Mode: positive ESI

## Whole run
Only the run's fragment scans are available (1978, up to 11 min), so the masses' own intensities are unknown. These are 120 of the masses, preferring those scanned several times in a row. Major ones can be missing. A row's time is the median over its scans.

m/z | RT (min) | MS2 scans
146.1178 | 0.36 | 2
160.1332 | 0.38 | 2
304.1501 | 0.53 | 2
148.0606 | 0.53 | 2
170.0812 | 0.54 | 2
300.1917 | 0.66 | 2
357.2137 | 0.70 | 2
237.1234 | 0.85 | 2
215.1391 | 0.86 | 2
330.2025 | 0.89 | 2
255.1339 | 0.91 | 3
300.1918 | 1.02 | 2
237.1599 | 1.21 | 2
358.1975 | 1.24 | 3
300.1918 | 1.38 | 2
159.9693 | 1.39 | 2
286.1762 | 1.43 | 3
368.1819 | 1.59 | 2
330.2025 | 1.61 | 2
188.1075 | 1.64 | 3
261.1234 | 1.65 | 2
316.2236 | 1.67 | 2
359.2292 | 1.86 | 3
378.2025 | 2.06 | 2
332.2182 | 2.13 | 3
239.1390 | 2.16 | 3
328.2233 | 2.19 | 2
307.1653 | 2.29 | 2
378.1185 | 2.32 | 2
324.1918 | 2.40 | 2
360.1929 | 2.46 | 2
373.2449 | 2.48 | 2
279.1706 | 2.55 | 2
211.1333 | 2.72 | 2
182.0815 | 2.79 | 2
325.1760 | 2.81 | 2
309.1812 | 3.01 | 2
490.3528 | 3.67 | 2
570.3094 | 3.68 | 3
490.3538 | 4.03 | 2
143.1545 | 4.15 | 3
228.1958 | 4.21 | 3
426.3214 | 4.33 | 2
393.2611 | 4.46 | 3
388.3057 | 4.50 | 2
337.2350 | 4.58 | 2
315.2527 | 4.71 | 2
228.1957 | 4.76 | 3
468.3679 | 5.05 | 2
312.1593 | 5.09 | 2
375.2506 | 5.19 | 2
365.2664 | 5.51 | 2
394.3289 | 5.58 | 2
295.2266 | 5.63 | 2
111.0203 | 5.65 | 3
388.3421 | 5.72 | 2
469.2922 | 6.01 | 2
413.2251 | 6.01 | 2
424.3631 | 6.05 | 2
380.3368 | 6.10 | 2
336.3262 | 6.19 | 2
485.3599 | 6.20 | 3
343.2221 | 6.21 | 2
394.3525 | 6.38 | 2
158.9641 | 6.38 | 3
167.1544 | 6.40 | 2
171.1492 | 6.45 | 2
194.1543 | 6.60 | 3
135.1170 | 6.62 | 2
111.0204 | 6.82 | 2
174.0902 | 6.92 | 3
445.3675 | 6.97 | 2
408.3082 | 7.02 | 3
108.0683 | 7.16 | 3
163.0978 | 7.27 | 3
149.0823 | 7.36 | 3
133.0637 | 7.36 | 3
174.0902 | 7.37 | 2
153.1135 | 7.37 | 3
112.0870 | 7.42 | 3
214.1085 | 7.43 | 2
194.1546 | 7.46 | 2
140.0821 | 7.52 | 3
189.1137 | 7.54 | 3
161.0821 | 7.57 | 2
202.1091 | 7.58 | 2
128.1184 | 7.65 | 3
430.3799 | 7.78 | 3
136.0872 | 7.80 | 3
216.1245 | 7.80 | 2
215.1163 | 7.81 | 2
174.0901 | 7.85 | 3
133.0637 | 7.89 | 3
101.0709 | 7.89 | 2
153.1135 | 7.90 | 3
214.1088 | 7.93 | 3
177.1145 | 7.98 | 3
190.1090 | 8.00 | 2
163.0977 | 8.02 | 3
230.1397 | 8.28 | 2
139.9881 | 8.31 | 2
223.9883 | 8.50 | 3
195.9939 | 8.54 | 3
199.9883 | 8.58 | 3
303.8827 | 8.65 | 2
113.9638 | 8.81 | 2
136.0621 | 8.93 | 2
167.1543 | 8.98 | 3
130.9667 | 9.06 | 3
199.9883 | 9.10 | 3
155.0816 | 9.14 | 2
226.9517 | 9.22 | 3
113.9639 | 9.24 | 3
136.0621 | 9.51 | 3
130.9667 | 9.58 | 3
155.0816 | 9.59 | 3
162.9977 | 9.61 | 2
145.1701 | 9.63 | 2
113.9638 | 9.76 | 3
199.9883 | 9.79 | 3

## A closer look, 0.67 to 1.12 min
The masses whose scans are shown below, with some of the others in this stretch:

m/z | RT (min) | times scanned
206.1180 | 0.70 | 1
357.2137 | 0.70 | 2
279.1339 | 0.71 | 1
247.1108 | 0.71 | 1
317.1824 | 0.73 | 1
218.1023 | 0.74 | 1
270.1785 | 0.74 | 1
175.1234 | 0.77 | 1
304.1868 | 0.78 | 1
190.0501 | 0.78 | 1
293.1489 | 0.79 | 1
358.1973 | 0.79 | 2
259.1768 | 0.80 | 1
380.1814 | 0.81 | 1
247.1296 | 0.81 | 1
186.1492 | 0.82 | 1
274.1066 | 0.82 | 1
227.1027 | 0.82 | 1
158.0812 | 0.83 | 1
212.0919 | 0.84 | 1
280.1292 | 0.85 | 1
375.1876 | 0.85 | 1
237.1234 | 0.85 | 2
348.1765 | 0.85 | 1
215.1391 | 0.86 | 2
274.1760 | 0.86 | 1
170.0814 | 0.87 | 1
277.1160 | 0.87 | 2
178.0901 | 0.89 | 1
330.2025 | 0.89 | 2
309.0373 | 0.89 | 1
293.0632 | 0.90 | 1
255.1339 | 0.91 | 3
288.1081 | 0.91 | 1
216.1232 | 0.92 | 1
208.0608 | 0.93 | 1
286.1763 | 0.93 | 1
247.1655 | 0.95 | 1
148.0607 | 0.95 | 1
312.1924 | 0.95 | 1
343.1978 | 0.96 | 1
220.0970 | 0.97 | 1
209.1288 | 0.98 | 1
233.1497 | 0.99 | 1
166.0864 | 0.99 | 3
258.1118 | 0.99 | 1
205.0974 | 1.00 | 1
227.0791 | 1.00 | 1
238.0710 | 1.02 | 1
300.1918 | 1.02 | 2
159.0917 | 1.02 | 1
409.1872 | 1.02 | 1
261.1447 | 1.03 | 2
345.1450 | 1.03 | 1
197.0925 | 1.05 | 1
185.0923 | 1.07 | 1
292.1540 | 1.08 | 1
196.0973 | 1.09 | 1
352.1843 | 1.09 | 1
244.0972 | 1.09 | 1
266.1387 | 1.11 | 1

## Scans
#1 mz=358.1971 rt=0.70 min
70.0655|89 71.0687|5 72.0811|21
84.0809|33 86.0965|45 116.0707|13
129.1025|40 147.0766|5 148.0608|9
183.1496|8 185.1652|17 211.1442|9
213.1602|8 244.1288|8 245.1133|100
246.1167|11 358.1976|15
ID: Tentatively Ile-Pro-Glu, CCC(C)C(N)C(=O)N1CCCC1C(=O)NC(CCC(=O)O)C(=O)O or a related isomer (C16H27N3O6, [M+H]+). (p = 0.52).
Peak assignments: 358.1976 = precursor; 245.1133 = C10H17N2O5+; 244.1288 = C10H18N3O4+; 213.1602 = C11H21N2O2+; 211.1442 = C11H19N2O2+; 185.1652 = C10H21N2O+; 183.1496 = C10H19N2O+; 148.0608 = C5H10NO4+; 147.0766 = C5H11N2O3+; 129.1025 = C6H13N2O+; 116.0707 = C5H10NO2+; 86.0965 = C5H12N+; 84.0809 = C5H10N+; 72.0811 = C4H10N+; 70.0655 = C4H8N+
Possible structures for C16H27N3O6 [M+H]+ (probability): Ile-Pro-Glu, CCC(C)C(N)C(=O)N1CCCC1C(=O)NC(CCC(=O)O)C(=O)O (12%); Leu-Pro-Glu, CC(C)CC(N)C(=O)N1CCCC1C(=O)NC(CCC(=O)O)C(=O)O (10%); something else (78%)

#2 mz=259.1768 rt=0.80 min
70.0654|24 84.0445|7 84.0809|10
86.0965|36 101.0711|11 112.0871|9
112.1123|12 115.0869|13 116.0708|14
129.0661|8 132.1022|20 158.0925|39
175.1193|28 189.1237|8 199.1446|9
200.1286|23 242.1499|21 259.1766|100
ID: Tentatively Arg-C5:0, CCCCC(=O)NC(CCCNC(=N)N)C(=O)O or a related isomer (C11H22N4O3, [M+H]+). The candidate was generated in silico. (p = 0.52).
Peak assignments: 259.1766 = precursor; 242.1499 = C11H20N3O3+ (NH3 lost); 200.1286 = C10H18NO3+ (CH5N3 lost); 199.1446 = C10H19N2O2+ (CH4N2O lost); 189.1237 = C8H17N2O3+ (C3H6N2 lost); 175.1193 = C6H15N4O2+ (C5H8O lost); 158.0925 = C6H12N3O2+; 132.1022 = C6H14NO2+; 129.0661 = C5H9N2O2+; 116.0708 = C5H10NO2+; 115.0869 = C5H11N2O+; 112.1123 = C7H14N+; 112.0871 = C5H10N3+; 101.0711 = C4H9N2O+; 86.0965 = C5H12N+; 84.0809 = C5H10N+; 84.0445 = C4H6NO+; 70.0654 = C4H8N+

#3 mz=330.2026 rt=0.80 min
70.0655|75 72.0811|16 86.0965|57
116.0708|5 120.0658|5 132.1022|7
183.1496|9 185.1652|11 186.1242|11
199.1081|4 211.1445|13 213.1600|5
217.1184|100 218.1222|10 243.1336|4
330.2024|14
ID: C15H28N3O5+; most likely C15H27N3O5 as [M+H]+. No structure assigned. (p = 0.96).
Peak assignments: 330.2024 = precursor; 243.1336 = C11H19N2O4+ (C4H9NO lost); 217.1184 = C9H17N2O4+; 213.1600 = C11H21N2O2+; 211.1445 = C11H19N2O2+; 199.1081 = C9H15N2O3+; 186.1242 = C8H16N3O2+; 185.1652 = C10H21N2O+; 183.1496 = C10H19N2O+; 132.1022 = C6H14NO2+; 120.0658 = C4H10NO3+; 116.0708 = C5H10NO2+; 86.0965 = C5H12N+; 72.0811 = C4H10N+; 70.0655 = C4H8N+
Possible structures for C15H27N3O5 [M+H]+ (probability): Ile-Pro-Thr, CCC(C)C(N)C(=O)N1CCCC1C(=O)NC(C(=O)O)C(C)O (9%); Leu-Pro-Thr, CC(C)CC(N)C(=O)N1CCCC1C(=O)NC(C(=O)O)C(C)O (6%); something else (85%)

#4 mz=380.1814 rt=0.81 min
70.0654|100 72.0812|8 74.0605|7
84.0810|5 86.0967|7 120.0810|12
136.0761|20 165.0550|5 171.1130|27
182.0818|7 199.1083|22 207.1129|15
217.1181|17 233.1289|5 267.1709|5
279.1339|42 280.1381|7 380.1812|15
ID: Tentatively Thr-Pro-Tyr, CC(O)C(N)C(=O)N1CCCC1C(=O)NC(Cc1ccc(O)cc1)C(=O)O or a related isomer (C18H25N3O6, [M+H]+). (p = 0.51).
Peak assignments: 380.1812 = precursor; 279.1339 = C14H19N2O4+; 267.1709 = C14H23N2O3+; 233.1289 = C13H17N2O2+; 217.1181 = C9H17N2O4+; 207.1129 = C11H15N2O2+; 199.1083 = C9H15N2O3+; 182.0818 = C9H12NO3+; 171.1130 = C8H15N2O2+; 165.0550 = C9H9O3+; 136.0761 = C8H10NO+; 120.0810 = C8H10N+; 86.0967 = C5H12N+; 84.0810 = C5H10N+; 74.0605 = C3H8NO+; 72.0812 = C4H10N+; 70.0654 = C4H8N+

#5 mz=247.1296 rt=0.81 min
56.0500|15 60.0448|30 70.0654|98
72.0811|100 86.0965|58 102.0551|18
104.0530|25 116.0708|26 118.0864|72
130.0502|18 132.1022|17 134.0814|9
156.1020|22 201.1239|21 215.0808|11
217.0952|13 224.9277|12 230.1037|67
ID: C10H19N2O5+; most likely C10H18N2O5 as [M+H]+. No structure assigned. (p = 0.94). Class: Carboxylic acids and derivatives.
Peak assignments: 201.1239 = C9H17N2O3+ (CH2O2 lost); 156.1020 = C8H14NO2+ (C2H5NO3 lost); 134.0814 = C5H12NO3+; 132.1022 = C6H14NO2+; 130.0502 = C5H8NO3+; 118.0864 = C5H12NO2+; 116.0708 = C5H10NO2+; 102.0551 = C4H8NO2+; 86.0965 = C5H12N+; 72.0811 = C4H10N+; 70.0654 = C4H8N+; 60.0448 = C2H6NO+; 56.0500 = C3H6N+
Possible structures for C10H18N2O5 [M+H]+ (probability): gamma-glutamylvaline, CC(C)C(NC(=O)CCC(N)C(=O)O)C(=O)O (23%); 2-amino-5-[[(1S)-1-carboxybutyl]amino]-5-oxopentanoic acid, CCCC(NC(=O)CCC(N)C(=O)O)C(=O)O (17%); something else (60%)

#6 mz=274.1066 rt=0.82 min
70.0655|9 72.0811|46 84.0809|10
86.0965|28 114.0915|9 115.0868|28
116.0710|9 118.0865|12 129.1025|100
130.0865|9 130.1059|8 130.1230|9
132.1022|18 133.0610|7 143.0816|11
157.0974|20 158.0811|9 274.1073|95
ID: Tentative composition C15H16NO4+. A better scan would help confirm this.

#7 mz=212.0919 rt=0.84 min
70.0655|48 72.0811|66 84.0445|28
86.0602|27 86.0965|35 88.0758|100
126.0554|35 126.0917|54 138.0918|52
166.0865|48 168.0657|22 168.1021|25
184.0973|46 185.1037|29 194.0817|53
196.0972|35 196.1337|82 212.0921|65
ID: C10H14NO4+; most likely C10H13NO4 as [M+H]+. No structure assigned. (p = 0.72).
Peak assignments: 212.0921 = precursor; 194.0817 = C10H12NO3+ (H2O lost); 184.0973 = C9H14NO3+ (CO lost); 168.1021 = C9H14NO2+ (CO2 lost); 168.0657 = C8H10NO3+ (C2H4O lost); 166.0865 = C9H12NO2+ (CH2O2 lost); 138.0918 = C8H12NO+ (C2H2O3 lost); 126.0917 = C7H12NO+ (C3H2O3 lost); 126.0554 = C6H8NO2+ (C4H6O2 lost); 88.0758 = C4H10NO+; 86.0602 = C4H8NO+; 84.0445 = C4H6NO+; 72.0811 = C4H10N+; 70.0655 = C4H8N+

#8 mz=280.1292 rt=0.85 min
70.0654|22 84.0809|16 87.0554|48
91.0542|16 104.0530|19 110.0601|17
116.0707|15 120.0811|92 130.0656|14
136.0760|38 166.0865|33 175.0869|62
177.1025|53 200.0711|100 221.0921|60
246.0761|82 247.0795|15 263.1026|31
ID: Level 2: asparaginyl-phenylalanine | C13H17N3O4 | [M+H]+ | NC(=O)CC(N)C(=O)NC(Cc1ccccc1)C(=O)O.
Peak assignments: 263.1026 = C13H15N2O4+ (NH3 lost); 221.0921 = C11H13N2O3+ from *C(N)C(=O)NC(Cc1ccccc1)C(=O)O; 200.0711 = C12H10NO2+; 177.1025 = C10H13N2O+; 175.0869 = C10H11N2O+; 166.0865 = C9H12NO2+ from *NC(Cc1ccccc1)C(=O)O; 130.0656 = C9H8N+; 120.0811 = C8H10N+ phenylalanine immonium; 91.0542 = C7H7+ benzyl/tropylium; 87.0554 = C3H7N2O+; 84.0809 = C5H10N+; 70.0654 = C4H8N+

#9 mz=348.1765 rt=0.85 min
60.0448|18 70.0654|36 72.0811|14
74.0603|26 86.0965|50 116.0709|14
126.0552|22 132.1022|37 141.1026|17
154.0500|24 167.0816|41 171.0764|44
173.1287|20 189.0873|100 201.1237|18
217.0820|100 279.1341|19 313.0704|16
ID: C14H26N3O7+; most likely C14H25N3O7 as [M+H]+. No structure assigned. (p = 0.98).
Peak assignments: 217.0820 = C8H13N2O5+; 201.1237 = C9H17N2O3+; 189.0873 = C7H13N2O4+; 173.1287 = C8H17N2O2+; 171.0764 = C7H11N2O3+; 167.0816 = C8H11N2O2+; 154.0500 = C7H8NO3+; 141.1026 = C7H13N2O+; 132.1022 = C6H14NO2+; 126.0552 = C6H8NO2+; 116.0709 = C5H10NO2+; 86.0965 = C5H12N+; 74.0603 = C3H8NO+; 72.0811 = C4H10N+; 70.0654 = C4H8N+; 60.0448 = C2H6NO+

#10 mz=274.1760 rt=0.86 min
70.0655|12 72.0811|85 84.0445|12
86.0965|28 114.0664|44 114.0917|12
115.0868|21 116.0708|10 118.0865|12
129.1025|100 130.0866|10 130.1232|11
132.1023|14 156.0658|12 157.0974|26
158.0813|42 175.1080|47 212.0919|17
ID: Tentative composition C12H24N3O4+. (p = 0.80).
Peak assignments: 175.1080 = C7H15N2O3+ (C5H9NO lost); 158.0813 = C7H12NO3+; 157.0974 = C7H13N2O2+; 156.0658 = C7H10NO3+; 132.1023 = C6H14NO2+; 130.1232 = C7H16NO+; 130.0866 = C6H12NO2+; 129.1025 = C6H13N2O+; 118.0865 = C5H12NO2+; 115.0868 = C5H11N2O+; 114.0917 = C6H12NO+; 114.0664 = C4H8N3O+; 86.0965 = C5H12N+; 84.0445 = C4H6NO+; 72.0811 = C4H10N+; 70.0655 = C4H8N+
Possible structures for C12H23N3O4 [M+H]+ (probability): Gly-Val-Val, CC(C)C(NC(=O)C(NC(=O)CN)C(C)C)C(=O)O (15%); Val-Gly-Val, CC(C)C(N)C(=O)NCC(=O)NC(C(=O)O)C(C)C (7%); CCNC(=O)CCC(NC(=O)C(N)C(C)C)C(=O)O (3%); something else (75%)

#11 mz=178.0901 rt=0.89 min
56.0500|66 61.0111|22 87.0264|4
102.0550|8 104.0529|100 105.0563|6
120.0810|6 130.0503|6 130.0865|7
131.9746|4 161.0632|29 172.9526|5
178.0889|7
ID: Methionine ethyl ester, C7H15NO2S, [M+H]+, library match (level 2). SMILES C(C)OC(=O)C(N)CCSC.
Peak assignments: 178.0889 = precursor; 161.0632 = C7H13O2S+ (NH3 lost); 130.0865 = C6H12NO2+ (CH4S lost); 104.0529 = C4H10NS+ from *C(N)CCSC; 102.0550 = C4H8NO2+ from *C(N)C(=O)OCC; 87.0264 = C4H7S+ (C3H9NO2 lost); 61.0111 = C2H5S+; 56.0500 = C3H6N+

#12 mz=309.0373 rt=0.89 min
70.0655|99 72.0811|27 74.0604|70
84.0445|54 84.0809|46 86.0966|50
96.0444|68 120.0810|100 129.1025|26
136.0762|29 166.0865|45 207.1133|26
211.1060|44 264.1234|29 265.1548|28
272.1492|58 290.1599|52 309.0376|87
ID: By mass alone: 96.0444 C5H6NO+, 86.0966 C5H12N+, 84.0809 C5H10N+, 84.0445 C4H6NO+, 74.0604 C3H8NO+, 72.0811 C4H10N+, 70.0655 C4H8N+. No formula scored well. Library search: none.

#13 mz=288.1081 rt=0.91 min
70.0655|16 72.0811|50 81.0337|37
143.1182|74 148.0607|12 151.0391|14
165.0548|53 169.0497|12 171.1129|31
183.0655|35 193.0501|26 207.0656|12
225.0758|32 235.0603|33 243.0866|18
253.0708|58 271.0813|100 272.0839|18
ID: The ion is C12H18NO7+. (p = 0.99).
Peak assignments: 271.0813 = C12H15O7+ (NH3 lost); 253.0708 = C12H13O6+ (H2O + NH3 lost); 243.0866 = C11H15O6+ (CH3NO lost); 235.0603 = C12H11O5+ (2 H2O + NH3 lost); 225.0758 = C11H13O5+ (CH5NO2 lost); 207.0656 = C11H11O4+; 193.0501 = C10H9O4+; 183.0655 = C9H11O4+; 169.0497 = C8H9O4+; 165.0548 = C9H9O3+; 151.0391 = C8H7O3+; 81.0337 = C5H5O+

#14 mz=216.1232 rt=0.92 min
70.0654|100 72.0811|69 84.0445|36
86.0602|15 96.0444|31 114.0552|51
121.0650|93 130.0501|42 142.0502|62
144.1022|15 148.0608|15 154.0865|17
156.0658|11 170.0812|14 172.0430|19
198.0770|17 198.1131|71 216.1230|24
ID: C10H18NO4+; most likely C10H17NO4 as [M+H]+. No structure assigned. (p = 0.94).
Peak assignments: 216.1230 = precursor; 198.1131 = C10H16NO3+ (H2O lost); 170.0812 = C8H12NO3+ (C2H6O lost); 156.0658 = C7H10NO3+ (C3H8O lost); 154.0865 = C8H12NO2+ (C2H6O2 lost); 148.0608 = C5H10NO4+ (C5H8 lost); 144.1022 = C7H14NO2+ (C3H4O2 lost); 142.0502 = C6H8NO3+ (C4H10O lost); 130.0501 = C5H8NO3+ (C5H10O lost); 121.0650 = C8H9O+; 114.0552 = C5H8NO2+; 96.0444 = C5H6NO+; 86.0602 = C4H8NO+; 84.0445 = C4H6NO+; 72.0811 = C4H10N+; 70.0654 = C4H8N+
Possible structures for C10H17NO4 [M+H]+ (probability): CC(C)(O)CCN1C(=O)CCC1C(=O)O (42%); something else (58%)

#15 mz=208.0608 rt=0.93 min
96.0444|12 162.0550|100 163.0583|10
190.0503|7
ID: C10H10NO4+; most likely C10H9NO4 as [M+H]+. No structure assigned. (p = 0.89).
Peak assignments: 190.0503 = C10H8NO3+ (H2O lost); 162.0550 = C9H8NO2+ (CH2O2 lost); 96.0444 = C5H6NO+

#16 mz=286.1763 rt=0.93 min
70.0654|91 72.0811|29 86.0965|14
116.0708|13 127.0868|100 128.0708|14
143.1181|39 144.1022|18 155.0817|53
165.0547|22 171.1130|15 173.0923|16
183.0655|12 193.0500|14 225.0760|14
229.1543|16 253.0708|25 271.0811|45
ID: Tentative composition C13H24N3O4+. Another ion of the same compound would help confirm this. (p = 0.84).
Peak assignments: 229.1543 = C11H21N2O3+ (C2H3NO lost); 183.0655 = C9H11O4+; 173.0923 = C7H13N2O3+; 171.1130 = C8H15N2O2+; 155.0817 = C7H11N2O2+; 144.1022 = C7H14NO2+; 143.1181 = C7H15N2O+; 128.0708 = C6H10NO2+; 127.0868 = C6H11N2O+; 116.0708 = C5H10NO2+; 86.0965 = C5H12N+; 72.0811 = C4H10N+; 70.0654 = C4H8N+

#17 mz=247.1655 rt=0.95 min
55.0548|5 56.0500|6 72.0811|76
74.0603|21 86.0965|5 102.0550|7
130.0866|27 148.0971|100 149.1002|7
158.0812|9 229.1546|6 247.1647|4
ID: The ion is C11H23N2O4+. (p = 1.00). Class: Carboxylic acids and derivatives.
Peak assignments: 247.1647 = precursor; 229.1546 = C11H21N2O3+ (H2O lost); 158.0812 = C7H12NO3+ (C4H11NO lost); 148.0971 = C6H14NO3+ (C5H9NO lost); 130.0866 = C6H12NO2+; 102.0550 = C4H8NO2+; 86.0965 = C5H12N+; 74.0603 = C3H8NO+; 72.0811 = C4H10N+; 56.0500 = C3H6N+; 55.0548 = C4H7+

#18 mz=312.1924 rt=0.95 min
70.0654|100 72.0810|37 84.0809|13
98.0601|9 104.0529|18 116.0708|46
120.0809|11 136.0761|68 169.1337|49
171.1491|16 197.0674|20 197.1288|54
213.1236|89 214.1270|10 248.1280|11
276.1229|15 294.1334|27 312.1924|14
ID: [M+H]+ of C15H25N3O4. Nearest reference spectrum Val-pro-pro, C1CCN(C(=O)C2CCCN2C(=O)C(N)C(C)C)C1C(=O)O; the fit is partial, so an isomer is as likely.
Peak assignments: 312.1924 = precursor; 213.1236 = C10H17N2O3+ (C5H9NO lost); 197.1288 = C10H17N2O2+; 169.1337 = C9H17N2O+; 116.0708 = C5H10NO2+; 72.0810 = C4H10N+; 70.0654 = C4H8N+

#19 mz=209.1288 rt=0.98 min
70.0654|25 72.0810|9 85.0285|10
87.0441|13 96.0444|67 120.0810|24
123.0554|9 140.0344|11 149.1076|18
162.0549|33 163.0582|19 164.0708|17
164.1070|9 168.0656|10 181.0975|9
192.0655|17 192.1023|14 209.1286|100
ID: The ion is C11H17N2O2+. A better scan would help confirm this. (p = 0.91).
Peak assignments: 209.1286 = precursor; 192.1023 = C11H14NO2+ (NH3 lost); 181.0975 = C9H13N2O2+ (C2H4 lost); 164.1070 = C10H14NO+ (CH3NO lost); 164.0708 = C9H10NO2+ (C2H7N lost); 149.1076 = C9H13N2+ (C2H4O2 lost); 123.0554 = C6H7N2O+ (C5H10O lost); 120.0810 = C8H10N+ (C3H7NO2 lost); 96.0444 = C5H6NO+; 87.0441 = C4H7O2+; 85.0285 = C4H5O2+; 72.0810 = C4H10N+; 70.0654 = C4H8N+

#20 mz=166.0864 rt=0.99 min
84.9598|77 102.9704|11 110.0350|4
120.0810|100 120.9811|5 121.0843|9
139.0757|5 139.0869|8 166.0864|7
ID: The ion is C9H12NO2+. May be an in-source fragment. (p = 1.00).
Peak assignments: 166.0864 = precursor; 139.0757 = C8H11O2+ (HCN lost); 120.0810 = C8H10N+ (CH2O2 lost)

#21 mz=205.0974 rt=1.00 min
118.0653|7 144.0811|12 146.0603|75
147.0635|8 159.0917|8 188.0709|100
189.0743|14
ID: Level 2: Tryptophan | C11H12N2O2 | [M+H]+ | c1cccc2[nH]cc(CC(N)C(=O)O)c12 Could also be O=C(O)CNCc1c[nH]c2ccccc12.
Peak assignments: 188.0709 = C11H10NO2+ (NH3 lost); 159.0917 = C10H11N2+ (CH2O2 lost); 146.0603 = C9H8NO+ (C2H5NO lost); 144.0811 = C10H10N+ (CH3NO2 lost); 118.0653 = C8H8N+ (C3H5NO2 lost)

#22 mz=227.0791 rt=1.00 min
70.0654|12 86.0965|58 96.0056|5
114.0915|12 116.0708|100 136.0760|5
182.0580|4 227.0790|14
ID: Comes out with scan 21, and together they fit one molecule, C11H12N2O2, as [M+H]+ there and [M+Na]+ here. Tentatively Tryptophan, NC(Cc1c[nH]c2ccccc12)C(=O)O (C11H12N2O2, [M+Na]+). (p = 0.57).
Peak assignments: 227.0790 = precursor; 182.0580 = C10H9NNaO+ (CH3NO lost); 136.0760 = C8H10NO+ (C3H2NNaO lost); 116.0708 = C5H10NO2+; 96.0056 = C2H3NNaO2+; 70.0654 = C4H8N+
Possible structures for C11H12N2O2 [M+Na]+ (probability): Tryptophan, NC(Cc1c[nH]c2ccccc12)C(=O)O (57%); something else (43%)

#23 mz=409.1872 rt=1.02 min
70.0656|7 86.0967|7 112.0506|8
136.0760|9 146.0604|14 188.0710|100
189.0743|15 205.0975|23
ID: Appears at about the same time as scan 21, and the two masses fit one molecule, C11H12N2O2, as [M+H]+ there and [2M+H]+ here. That would make the ion C22H25N4O4+.
Peak assignments: 205.0975 = C11H13N2O2+; 188.0710 = C11H10NO2+; 146.0604 = C9H8NO+; 136.0760 = C8H10NO+; 112.0506 = C4H6N3O+; 86.0967 = C5H12N+; 70.0656 = C4H8N+

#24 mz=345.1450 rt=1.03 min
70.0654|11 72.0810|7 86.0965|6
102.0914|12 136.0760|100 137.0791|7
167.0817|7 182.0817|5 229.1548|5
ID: [M+H]+ of C18H20N2O5. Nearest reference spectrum Tyr-Tyr, C(=O)(O)C(Cc1ccc(O)cc1)NC(=O)C(N)Cc1ccc(O)cc1; the fit is partial, so an isomer is as likely.
Peak assignments: 182.0817 = C9H12NO3+; 136.0760 = C8H10NO+; 102.0914 = C5H12NO+; 86.0965 = C5H12N+

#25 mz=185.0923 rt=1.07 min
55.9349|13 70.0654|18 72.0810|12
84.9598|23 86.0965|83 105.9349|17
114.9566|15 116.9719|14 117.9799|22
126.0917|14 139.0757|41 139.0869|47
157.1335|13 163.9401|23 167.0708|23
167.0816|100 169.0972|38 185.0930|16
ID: C8H13N2O3+; most likely C8H12N2O3 as [M+H]+. No structure assigned. (p = 0.79).
Peak assignments: 185.0930 = precursor; 167.0816 = C8H11N2O2+ (H2O lost); 139.0869 = C7H11N2O+ (CH2O2 lost); 126.0917 = C7H12NO+ (CHNO2 lost); 86.0965 = C5H12N+ (C3HNO3 lost); 72.0810 = C4H10N+; 70.0654 = C4H8N+

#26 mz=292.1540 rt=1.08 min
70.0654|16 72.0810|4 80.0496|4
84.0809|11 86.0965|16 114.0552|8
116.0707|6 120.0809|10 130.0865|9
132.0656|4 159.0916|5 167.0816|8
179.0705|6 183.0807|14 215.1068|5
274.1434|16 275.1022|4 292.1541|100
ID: Tentative composition C16H22NO4+. (p = 0.85).
Peak assignments: 292.1541 = precursor; 274.1434 = C16H20NO3+ (H2O lost); 215.1068 = C14H15O2+ (C2H7NO2 lost); 183.0807 = C13H11O+; 179.0705 = C10H11O3+; 132.0656 = C5H10NO3+; 130.0865 = C6H12NO2+; 120.0809 = C8H10N+; 116.0707 = C5H10NO2+; 114.0552 = C5H8NO2+; 86.0965 = C5H12N+; 84.0809 = C5H10N+; 80.0496 = C5H6N+; 72.0810 = C4H10N+; 70.0654 = C4H8N+

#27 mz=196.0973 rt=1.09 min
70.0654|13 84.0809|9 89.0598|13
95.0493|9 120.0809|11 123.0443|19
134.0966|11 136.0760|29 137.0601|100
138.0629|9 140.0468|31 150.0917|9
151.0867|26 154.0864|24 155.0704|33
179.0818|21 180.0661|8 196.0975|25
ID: Tentative composition C10H14NO3+. (p = 0.89).
Peak assignments: 196.0975 = precursor; 180.0661 = C9H10NO3+ (CH4 lost); 155.0704 = C8H11O3+ (C2H3N lost); 154.0864 = C8H12NO2+ (C2H2O lost); 150.0917 = C9H12NO+ (CH2O2 lost); 140.0468 = C7H8O3+•; 137.0601 = C8H9O2+ (C2H5NO lost); 136.0760 = C8H10NO+ (C2H4O2 lost); 134.0966 = C9H12N+ (CH2O3 lost); 123.0443 = C7H7O2+ (C3H7NO lost); 120.0809 = C8H10N+ (C2H4O3 lost); 95.0493 = C6H7O+; 89.0598 = C4H9O2+; 84.0809 = C5H10N+; 70.0654 = C4H8N+

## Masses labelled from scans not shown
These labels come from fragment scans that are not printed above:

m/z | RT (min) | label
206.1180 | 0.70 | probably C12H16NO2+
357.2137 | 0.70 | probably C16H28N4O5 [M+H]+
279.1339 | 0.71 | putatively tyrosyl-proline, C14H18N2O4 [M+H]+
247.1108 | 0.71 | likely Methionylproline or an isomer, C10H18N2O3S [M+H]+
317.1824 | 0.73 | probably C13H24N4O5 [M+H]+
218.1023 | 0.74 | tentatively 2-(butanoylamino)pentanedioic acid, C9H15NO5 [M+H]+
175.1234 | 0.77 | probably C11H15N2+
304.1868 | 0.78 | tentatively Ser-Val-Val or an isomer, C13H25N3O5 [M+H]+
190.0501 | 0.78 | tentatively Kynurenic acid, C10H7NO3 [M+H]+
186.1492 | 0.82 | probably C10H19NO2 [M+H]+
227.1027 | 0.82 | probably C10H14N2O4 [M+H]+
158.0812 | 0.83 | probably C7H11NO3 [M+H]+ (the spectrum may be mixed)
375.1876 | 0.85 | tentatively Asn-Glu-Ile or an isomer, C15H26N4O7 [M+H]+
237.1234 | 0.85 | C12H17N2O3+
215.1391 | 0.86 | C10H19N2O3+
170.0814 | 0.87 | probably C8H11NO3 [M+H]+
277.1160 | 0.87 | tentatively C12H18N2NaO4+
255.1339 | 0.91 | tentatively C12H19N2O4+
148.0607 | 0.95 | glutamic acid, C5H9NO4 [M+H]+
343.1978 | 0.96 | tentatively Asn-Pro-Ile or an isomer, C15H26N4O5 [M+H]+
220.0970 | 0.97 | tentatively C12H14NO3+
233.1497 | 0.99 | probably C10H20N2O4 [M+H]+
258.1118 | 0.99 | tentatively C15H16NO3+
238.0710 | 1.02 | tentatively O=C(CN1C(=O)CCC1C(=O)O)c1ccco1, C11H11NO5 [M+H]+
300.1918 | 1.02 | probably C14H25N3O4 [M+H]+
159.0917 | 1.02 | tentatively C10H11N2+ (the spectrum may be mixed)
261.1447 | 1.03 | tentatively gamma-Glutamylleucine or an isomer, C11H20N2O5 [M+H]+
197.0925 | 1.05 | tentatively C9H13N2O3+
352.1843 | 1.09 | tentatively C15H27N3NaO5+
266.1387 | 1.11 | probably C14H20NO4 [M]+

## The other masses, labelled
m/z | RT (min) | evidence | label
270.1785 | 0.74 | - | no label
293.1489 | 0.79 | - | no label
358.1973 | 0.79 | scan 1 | tentatively Ile-Pro-Glu or an isomer, C16H27N3O6 [M+H]+
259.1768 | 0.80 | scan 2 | tentatively Arg-C5:0 or an isomer, C11H22N4O3 [M+H]+
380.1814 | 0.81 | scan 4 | tentatively Thr-Pro-Tyr or an isomer, C18H25N3O6 [M+H]+
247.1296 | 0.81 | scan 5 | probably C10H18N2O5 [M+H]+
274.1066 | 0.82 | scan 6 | tentatively C15H16NO4+
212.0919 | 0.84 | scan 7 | probably C10H13NO4 [M+H]+
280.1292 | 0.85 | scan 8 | putatively asparaginyl-phenylalanine, C13H17N3O4 [M+H]+
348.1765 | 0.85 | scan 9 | probably C14H25N3O7 [M+H]+
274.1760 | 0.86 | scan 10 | tentatively C12H24N3O4+
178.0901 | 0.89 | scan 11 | putatively Methionine ethyl ester, C7H15NO2S [M+H]+
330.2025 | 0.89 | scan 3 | probably C15H27N3O5 [M+H]+
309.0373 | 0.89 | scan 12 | no label
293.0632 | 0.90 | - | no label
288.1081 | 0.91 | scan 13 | C12H18NO7+
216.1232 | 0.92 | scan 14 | probably C10H17NO4 [M+H]+
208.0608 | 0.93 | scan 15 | probably C10H9NO4 [M+H]+
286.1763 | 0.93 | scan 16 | tentatively C13H24N3O4+
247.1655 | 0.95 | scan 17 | C11H23N2O4+
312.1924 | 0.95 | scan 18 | tentatively Val-pro-pro or an isomer, C15H25N3O4 [M+H]+
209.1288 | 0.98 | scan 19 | probably C11H17N2O2+
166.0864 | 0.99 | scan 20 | C9H12NO2+
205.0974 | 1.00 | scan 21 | putatively Tryptophan or an isomer, C11H12N2O2 [M+H]+
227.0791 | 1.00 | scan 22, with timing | probably [M+Na]+ of the molecule that gives 205.0974 (putatively Tryptophan or an isomer)
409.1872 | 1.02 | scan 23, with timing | probably [2M+H]+ of the molecule that gives 205.0974 (putatively Tryptophan or an isomer)
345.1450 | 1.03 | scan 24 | tentatively Tyr-Tyr or an isomer, C18H20N2O5 [M+H]+
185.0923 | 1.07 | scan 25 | probably C8H12N2O3 [M+H]+
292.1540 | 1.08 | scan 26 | tentatively C16H22NO4+
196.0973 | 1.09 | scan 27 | tentatively C10H14NO3+
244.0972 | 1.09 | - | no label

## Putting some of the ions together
- At 1.00 min, 3 masses probably come from one molecule, putatively Tryptophan or an isomer (C11H12N2O2): 205.0974 [M+H]+, 227.0791 [M+Na]+ and 409.1872 [2M+H]+.